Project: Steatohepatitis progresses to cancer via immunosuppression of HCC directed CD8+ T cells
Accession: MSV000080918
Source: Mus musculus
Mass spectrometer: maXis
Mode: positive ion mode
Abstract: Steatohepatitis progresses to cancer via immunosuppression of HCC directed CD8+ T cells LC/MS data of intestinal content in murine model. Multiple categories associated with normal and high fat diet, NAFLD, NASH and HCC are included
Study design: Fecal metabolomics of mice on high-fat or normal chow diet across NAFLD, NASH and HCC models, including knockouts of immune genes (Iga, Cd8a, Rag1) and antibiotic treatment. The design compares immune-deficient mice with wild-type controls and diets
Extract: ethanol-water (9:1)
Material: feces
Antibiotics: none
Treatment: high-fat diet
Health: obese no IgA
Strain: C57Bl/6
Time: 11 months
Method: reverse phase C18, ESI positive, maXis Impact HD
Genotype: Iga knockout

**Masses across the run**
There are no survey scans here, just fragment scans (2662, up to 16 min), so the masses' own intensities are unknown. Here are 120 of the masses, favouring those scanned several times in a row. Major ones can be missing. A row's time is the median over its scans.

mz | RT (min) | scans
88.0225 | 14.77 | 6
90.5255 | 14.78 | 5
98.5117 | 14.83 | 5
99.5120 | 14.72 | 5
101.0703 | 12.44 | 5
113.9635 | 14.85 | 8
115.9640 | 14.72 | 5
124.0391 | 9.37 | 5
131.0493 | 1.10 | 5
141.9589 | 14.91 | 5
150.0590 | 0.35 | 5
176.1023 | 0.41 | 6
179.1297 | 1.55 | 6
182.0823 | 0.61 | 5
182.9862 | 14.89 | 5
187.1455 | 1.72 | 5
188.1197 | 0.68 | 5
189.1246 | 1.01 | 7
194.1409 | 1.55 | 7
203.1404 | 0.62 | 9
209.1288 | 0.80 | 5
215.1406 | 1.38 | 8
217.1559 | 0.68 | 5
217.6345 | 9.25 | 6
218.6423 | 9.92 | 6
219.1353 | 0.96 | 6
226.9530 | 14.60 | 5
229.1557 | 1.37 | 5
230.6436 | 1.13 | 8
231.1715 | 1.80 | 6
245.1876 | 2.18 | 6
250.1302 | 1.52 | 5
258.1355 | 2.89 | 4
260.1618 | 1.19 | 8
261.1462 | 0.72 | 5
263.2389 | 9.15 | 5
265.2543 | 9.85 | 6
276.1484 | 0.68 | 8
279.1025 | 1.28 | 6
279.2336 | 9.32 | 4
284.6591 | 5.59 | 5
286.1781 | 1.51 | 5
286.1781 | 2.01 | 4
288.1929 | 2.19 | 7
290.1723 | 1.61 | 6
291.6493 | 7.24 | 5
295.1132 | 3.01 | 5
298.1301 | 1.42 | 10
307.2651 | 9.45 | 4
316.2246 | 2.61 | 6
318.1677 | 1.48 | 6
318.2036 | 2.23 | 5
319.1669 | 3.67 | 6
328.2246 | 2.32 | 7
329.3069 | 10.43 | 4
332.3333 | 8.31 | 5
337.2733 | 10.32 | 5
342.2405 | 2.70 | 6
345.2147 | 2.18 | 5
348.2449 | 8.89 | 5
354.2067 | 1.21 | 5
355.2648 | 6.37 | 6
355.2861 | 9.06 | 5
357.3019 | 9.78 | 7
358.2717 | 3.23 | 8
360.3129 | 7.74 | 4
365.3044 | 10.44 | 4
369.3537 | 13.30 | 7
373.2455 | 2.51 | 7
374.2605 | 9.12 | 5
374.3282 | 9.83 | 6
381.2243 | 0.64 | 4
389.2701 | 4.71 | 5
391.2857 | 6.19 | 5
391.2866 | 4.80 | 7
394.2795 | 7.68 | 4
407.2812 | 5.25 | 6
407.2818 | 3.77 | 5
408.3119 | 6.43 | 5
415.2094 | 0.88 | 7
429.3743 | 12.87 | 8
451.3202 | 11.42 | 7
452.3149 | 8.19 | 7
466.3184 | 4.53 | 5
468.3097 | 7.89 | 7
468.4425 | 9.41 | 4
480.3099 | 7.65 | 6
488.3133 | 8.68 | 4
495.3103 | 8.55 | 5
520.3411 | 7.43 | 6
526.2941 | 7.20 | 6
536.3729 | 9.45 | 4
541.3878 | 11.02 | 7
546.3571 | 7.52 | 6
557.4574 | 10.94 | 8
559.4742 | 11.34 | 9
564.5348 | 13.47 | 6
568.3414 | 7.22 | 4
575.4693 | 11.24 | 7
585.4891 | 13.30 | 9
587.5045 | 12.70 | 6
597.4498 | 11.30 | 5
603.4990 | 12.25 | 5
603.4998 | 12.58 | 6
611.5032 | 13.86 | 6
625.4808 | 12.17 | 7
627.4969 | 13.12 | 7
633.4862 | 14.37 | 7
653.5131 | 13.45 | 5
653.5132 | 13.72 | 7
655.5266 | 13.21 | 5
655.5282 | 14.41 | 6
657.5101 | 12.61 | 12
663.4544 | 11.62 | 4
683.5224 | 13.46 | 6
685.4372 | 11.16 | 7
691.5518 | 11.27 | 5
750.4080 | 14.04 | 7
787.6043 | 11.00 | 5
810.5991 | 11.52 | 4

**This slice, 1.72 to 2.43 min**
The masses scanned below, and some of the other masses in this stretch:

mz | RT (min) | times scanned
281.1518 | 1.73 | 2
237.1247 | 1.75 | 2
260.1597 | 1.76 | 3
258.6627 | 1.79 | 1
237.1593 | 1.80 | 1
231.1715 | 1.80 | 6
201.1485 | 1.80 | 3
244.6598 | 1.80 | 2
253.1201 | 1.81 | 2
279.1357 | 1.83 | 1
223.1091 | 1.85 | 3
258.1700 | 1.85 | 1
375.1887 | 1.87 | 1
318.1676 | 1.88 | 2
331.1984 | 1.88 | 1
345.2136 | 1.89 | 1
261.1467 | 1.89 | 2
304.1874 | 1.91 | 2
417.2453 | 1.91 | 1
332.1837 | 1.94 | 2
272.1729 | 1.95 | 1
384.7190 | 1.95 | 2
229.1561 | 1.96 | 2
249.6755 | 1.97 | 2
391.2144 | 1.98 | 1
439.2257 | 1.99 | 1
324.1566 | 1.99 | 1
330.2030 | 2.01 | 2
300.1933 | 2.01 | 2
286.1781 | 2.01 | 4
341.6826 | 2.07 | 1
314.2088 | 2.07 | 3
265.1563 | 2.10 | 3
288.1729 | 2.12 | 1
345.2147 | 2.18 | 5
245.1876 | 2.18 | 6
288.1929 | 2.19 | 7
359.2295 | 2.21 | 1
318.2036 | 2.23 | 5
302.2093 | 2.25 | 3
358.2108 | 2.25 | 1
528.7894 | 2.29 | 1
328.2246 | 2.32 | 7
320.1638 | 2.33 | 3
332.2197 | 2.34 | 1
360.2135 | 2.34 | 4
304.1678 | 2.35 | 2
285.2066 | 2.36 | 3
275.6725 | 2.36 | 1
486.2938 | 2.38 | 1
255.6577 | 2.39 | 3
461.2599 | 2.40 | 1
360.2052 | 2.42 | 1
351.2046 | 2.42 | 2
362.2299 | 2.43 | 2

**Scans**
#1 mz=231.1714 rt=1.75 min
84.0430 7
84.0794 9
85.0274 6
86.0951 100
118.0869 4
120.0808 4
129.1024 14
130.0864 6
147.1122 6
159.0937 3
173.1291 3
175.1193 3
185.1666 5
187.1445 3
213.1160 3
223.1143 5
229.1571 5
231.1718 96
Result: The ion is C11H23N2O3+. This scan alone may not settle the call.

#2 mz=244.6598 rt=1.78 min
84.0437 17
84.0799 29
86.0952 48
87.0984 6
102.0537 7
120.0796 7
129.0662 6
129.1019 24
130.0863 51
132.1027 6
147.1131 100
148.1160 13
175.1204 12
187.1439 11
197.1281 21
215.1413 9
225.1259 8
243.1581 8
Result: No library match. No confident formula.

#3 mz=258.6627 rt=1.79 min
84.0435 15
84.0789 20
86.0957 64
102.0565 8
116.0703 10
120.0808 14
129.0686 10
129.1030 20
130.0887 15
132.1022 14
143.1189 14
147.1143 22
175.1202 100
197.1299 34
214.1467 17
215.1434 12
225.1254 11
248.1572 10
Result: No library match. No confident formula.

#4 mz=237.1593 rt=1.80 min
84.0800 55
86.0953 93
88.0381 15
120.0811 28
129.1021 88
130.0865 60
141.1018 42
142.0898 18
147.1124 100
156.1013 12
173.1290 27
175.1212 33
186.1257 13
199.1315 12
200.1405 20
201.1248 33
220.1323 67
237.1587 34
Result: Tentative composition C13H21N2O2+. This scan alone may not settle the call. Estimated probability 0.72.

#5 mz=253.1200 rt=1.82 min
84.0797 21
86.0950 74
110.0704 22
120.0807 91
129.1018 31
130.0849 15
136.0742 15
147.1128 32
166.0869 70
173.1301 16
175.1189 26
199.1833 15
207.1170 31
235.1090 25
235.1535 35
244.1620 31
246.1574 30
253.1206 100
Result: The ion is C12H17N2O4+. This scan alone may not settle the call.

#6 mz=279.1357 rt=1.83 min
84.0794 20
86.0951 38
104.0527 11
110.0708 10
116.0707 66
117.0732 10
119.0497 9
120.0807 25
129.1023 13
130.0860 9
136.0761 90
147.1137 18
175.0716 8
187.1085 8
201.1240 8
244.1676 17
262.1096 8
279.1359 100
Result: [M+H]+ of C14H18N2O4; a weak lead is tyrosyl-proline, NC(Cc1ccc(O)cc1)C(=O)N1CCCC1C(=O)O or something close to it. Estimated probability 0.65. Class: Carboxylic acids and derivatives.

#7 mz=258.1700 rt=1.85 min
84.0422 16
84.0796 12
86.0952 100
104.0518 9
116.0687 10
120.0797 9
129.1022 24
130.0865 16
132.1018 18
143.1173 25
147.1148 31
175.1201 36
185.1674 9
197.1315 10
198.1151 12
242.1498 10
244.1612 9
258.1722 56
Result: Tentative composition C13H24NO4+. This spectrum alone may not be enough to confirm it.

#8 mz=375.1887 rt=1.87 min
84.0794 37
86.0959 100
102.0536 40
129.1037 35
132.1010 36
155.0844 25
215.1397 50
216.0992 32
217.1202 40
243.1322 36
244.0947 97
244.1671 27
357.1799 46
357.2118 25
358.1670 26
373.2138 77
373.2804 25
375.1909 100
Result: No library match. No confident formula. Low-mass fragments fit 86.0959 C5H12N+.

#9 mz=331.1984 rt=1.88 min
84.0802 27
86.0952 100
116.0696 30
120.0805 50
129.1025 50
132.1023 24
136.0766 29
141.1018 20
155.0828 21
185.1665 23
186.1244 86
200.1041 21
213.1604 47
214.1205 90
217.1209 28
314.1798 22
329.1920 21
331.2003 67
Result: Assigned ions: 186.1244 C8H16N3O2+, 129.1025 C6H13N2O+. C14H27N4O5+; most likely C14H26N4O5 as [M+H]+. No structure assigned. Estimated probability 0.96.

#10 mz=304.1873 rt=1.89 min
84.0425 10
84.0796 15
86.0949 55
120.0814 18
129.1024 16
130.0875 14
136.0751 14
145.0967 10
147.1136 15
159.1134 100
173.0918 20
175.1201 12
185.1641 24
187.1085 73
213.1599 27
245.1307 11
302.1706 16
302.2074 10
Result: C13H26N3O5+; most likely C13H25N3O5 as [M+H]+. No structure assigned. Estimated probability 0.80.

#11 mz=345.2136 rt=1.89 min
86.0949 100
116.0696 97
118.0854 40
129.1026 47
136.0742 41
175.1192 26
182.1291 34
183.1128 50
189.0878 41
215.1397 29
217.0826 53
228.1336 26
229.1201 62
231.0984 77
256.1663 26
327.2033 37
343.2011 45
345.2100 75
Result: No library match. No confident formula. Losses from the precursor: H2O to 327.2033. Low-mass fragments fit 118.0854 C5H12NO2+.

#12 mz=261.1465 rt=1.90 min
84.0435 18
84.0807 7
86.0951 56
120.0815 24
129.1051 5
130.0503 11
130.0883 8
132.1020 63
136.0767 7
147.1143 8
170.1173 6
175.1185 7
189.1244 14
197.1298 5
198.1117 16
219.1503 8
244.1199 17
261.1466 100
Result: [M+H]+ of C11H20N2O5; a weak lead is gamma-Glutamylleucine, CC(C)CC(NC(=O)CCC(N)C(=O)O)C(=O)O or something close to it. Estimated probability 0.52. Class: Carboxylic acids and derivatives.

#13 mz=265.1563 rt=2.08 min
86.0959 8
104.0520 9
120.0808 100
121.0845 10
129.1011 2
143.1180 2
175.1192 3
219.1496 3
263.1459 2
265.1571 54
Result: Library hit: Phenylalanylvaline; C14H20N2O3; [M+H]+; CC(C)C(NC(=O)C(N)Cc1ccccc1)C(=O)O. Belongs to Organic acids and derivatives / Carboxylic acids and derivatives.

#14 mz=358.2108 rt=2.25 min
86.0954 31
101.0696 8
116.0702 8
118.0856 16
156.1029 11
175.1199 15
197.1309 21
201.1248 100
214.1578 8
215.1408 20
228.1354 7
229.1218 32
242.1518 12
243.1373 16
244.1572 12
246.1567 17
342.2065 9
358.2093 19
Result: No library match. No confident formula. Low-mass fragments fit 156.1029 C8H14NO2+, 118.0856 C5H12NO2+, 116.0702 C5H10NO2+.

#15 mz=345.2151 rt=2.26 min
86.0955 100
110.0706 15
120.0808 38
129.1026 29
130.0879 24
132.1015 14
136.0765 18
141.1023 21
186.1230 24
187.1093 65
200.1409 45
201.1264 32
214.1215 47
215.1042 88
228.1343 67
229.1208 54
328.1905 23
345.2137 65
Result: Tentative composition C15H29N4O5+. This scan alone may not settle the call. Estimated probability 0.81.
Chance of each structure for C15H28N4O5 [M+H]+: Asn-Ile-Val, CCC(C)C(NC(=O)C(N)CC(N)=O)C(=O)NC(C(=O)O)C(C)C (10%) | Ile-Asn-Val, CCC(C)C(N)C(=O)NC(CC(N)=O)C(=O)NC(C(=O)O)C(C)C (6%) | Leu-Asn-Val, CC(C)CC(N)C(=O)NC(CC(N)=O)C(=O)NC(C(=O)O)C(C)C (5%) | none of these (79%)

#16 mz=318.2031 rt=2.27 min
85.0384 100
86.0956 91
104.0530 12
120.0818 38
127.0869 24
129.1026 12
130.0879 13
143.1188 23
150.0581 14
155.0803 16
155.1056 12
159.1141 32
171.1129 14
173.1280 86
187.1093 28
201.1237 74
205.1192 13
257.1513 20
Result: Tentative composition C14H28N3O5+. Estimated probability 0.57.
Chance of each structure for C14H27N3O5 [M+H]+: Ser-Leu-Val, CC(C)CC(NC(=O)C(N)CO)C(=O)NC(C(=O)O)C(C)C (19%) | Leu-Ser-Val, CC(C)CC(N)C(=O)NC(CO)C(=O)NC(C(=O)O)C(C)C (9%) | Ser-Ile-Val, CCC(C)C(NC(=O)C(N)CO)C(=O)NC(C(=O)O)C(C)C (6%) | Ile-Ser-Val, CCC(C)C(N)C(=O)NC(CO)C(=O)NC(C(=O)O)C(C)C (4%) | none of these (62%)

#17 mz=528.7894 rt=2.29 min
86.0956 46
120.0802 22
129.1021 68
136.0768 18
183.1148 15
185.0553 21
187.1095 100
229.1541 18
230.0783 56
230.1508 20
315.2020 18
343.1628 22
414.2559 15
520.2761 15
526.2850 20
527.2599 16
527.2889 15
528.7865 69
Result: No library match. No confident formula. Low-mass fragments fit 136.0768 C8H10NO+, 120.0802 C8H10N+, 86.0956 C5H12N+.

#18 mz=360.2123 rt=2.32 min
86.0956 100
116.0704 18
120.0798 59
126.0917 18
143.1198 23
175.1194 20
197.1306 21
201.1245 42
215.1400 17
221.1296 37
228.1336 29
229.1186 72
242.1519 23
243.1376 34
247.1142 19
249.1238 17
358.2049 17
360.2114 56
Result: C16H30N3O6+; most likely C16H29N3O6 as [M+H]+. No structure assigned. This scan alone may not settle the call. Estimated probability 0.90.

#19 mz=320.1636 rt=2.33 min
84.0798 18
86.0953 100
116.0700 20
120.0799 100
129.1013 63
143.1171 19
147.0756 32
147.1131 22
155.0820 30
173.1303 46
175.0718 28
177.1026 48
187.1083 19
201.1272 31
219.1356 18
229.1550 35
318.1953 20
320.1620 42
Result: C16H22N3O4+; most likely C16H21N3O4 as [M+H]+. No structure assigned. This scan alone may not settle the call. Estimated probability 0.77.
Chance of each structure for C16H21N3O4 [M+H]+: Gly-Phe-Pro, NCC(=O)NC(Cc1ccccc1)C(=O)N1CCCC1C(=O)O (7%) | Gly-Pro-Phe, NCC(=O)N1CCCC1C(=O)NC(Cc1ccccc1)C(=O)O (7%) | none of these (86%)

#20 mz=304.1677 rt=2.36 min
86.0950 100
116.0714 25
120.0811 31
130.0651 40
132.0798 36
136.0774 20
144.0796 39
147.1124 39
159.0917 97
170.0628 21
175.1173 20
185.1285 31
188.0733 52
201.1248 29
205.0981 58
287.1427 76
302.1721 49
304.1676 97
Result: The ion is C16H22N3O3+. This scan alone may not settle the call.

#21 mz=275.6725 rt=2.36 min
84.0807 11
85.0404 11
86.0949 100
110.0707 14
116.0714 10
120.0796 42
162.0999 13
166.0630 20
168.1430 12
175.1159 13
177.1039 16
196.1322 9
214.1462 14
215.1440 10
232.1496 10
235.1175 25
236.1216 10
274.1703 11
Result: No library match. No confident formula.

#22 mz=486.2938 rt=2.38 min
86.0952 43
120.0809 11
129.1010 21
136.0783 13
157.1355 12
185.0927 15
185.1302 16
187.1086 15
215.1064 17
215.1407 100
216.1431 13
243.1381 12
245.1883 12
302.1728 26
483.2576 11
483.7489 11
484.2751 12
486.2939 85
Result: C22H40N5O7+; most likely C22H39N5O7 as [M+H]+. No structure assigned. Estimated probability 0.92. Class: Polypeptides. This scan alone may not settle the call.
Chance of each structure for C22H39N5O7 [M+H]+: CC(C)CC(N)C(=O)NC(C)C(=O)NC(CO)C(=O)N1CCCC1C(=O)NC(C(=O)O)C(C)C (in silico) (8%) | CC(C)CC(NC(=O)C(C)N)C(=O)NC(CO)C(=O)N1CCCC1C(=O)NC(C(=O)O)C(C)C (in silico) (3%) | none of these (89%)

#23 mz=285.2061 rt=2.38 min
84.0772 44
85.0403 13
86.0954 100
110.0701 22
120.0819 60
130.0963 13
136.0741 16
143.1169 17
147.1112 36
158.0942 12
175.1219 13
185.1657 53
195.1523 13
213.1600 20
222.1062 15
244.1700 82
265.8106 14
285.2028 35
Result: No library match. No confident formula. Low-mass fragments fit 120.0819 C8H10N+, 85.0403 C3H5N2O+.

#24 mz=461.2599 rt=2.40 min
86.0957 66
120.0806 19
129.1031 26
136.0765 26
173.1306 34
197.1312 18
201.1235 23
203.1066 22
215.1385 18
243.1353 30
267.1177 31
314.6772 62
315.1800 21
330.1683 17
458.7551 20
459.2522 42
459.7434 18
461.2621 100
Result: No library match. No confident formula. Low-mass fragments fit 136.0765 C8H10NO+, 129.1031 C6H13N2O+, 120.0806 C8H10N+, 86.0957 C5H12N+.

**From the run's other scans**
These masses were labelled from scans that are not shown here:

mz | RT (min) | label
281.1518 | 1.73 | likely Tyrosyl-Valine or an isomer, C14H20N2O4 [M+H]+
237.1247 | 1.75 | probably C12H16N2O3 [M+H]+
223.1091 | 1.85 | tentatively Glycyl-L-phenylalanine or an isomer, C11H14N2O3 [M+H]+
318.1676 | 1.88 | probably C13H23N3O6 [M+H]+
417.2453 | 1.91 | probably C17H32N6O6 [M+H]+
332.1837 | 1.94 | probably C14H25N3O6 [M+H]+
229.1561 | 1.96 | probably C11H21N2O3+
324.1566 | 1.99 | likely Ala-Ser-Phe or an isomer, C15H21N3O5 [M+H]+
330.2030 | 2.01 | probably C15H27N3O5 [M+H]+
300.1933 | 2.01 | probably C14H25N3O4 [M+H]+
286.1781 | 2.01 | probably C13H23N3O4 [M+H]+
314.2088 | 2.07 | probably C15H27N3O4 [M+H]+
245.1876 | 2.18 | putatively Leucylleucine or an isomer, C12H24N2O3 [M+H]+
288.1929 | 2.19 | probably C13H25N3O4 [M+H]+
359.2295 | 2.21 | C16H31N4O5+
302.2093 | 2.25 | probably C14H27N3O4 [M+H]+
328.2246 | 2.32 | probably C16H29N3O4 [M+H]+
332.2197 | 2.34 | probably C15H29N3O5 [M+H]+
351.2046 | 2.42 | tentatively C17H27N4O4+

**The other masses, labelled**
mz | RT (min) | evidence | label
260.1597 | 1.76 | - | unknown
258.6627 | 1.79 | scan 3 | unknown
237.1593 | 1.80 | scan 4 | tentatively C13H21N2O2+
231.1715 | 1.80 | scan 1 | probably C11H23N2O3+
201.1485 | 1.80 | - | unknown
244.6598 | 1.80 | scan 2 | unknown
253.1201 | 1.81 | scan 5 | probably C12H17N2O4+
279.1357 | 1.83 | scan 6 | tentatively tyrosyl-proline or an isomer, C14H18N2O4 [M+H]+
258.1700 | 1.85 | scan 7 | tentatively C13H24NO4+
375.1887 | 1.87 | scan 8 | unknown
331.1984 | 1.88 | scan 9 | probably C14H26N4O5 [M+H]+
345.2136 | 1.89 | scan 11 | unknown
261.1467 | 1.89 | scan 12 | tentatively gamma-Glutamylleucine or an isomer, C11H20N2O5 [M+H]+
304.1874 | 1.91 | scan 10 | probably C13H25N3O5 [M+H]+
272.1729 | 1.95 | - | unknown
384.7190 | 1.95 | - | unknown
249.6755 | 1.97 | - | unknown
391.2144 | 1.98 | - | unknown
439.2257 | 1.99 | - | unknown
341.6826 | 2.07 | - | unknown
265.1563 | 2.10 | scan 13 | putatively Phenylalanylvaline, C14H20N2O3 [M+H]+
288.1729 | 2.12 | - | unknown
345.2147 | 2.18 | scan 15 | tentatively C15H29N4O5+
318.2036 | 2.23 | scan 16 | tentatively C14H28N3O5+
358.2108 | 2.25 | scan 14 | unknown
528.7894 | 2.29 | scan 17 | unknown
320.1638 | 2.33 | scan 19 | probably C16H21N3O4 [M+H]+
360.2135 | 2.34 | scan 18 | probably C16H29N3O6 [M+H]+
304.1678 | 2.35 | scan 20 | probably C16H22N3O3+
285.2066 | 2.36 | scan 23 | unknown
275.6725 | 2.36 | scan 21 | unknown
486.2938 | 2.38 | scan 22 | probably C22H39N5O7 [M+H]+
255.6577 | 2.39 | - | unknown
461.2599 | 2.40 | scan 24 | unknown
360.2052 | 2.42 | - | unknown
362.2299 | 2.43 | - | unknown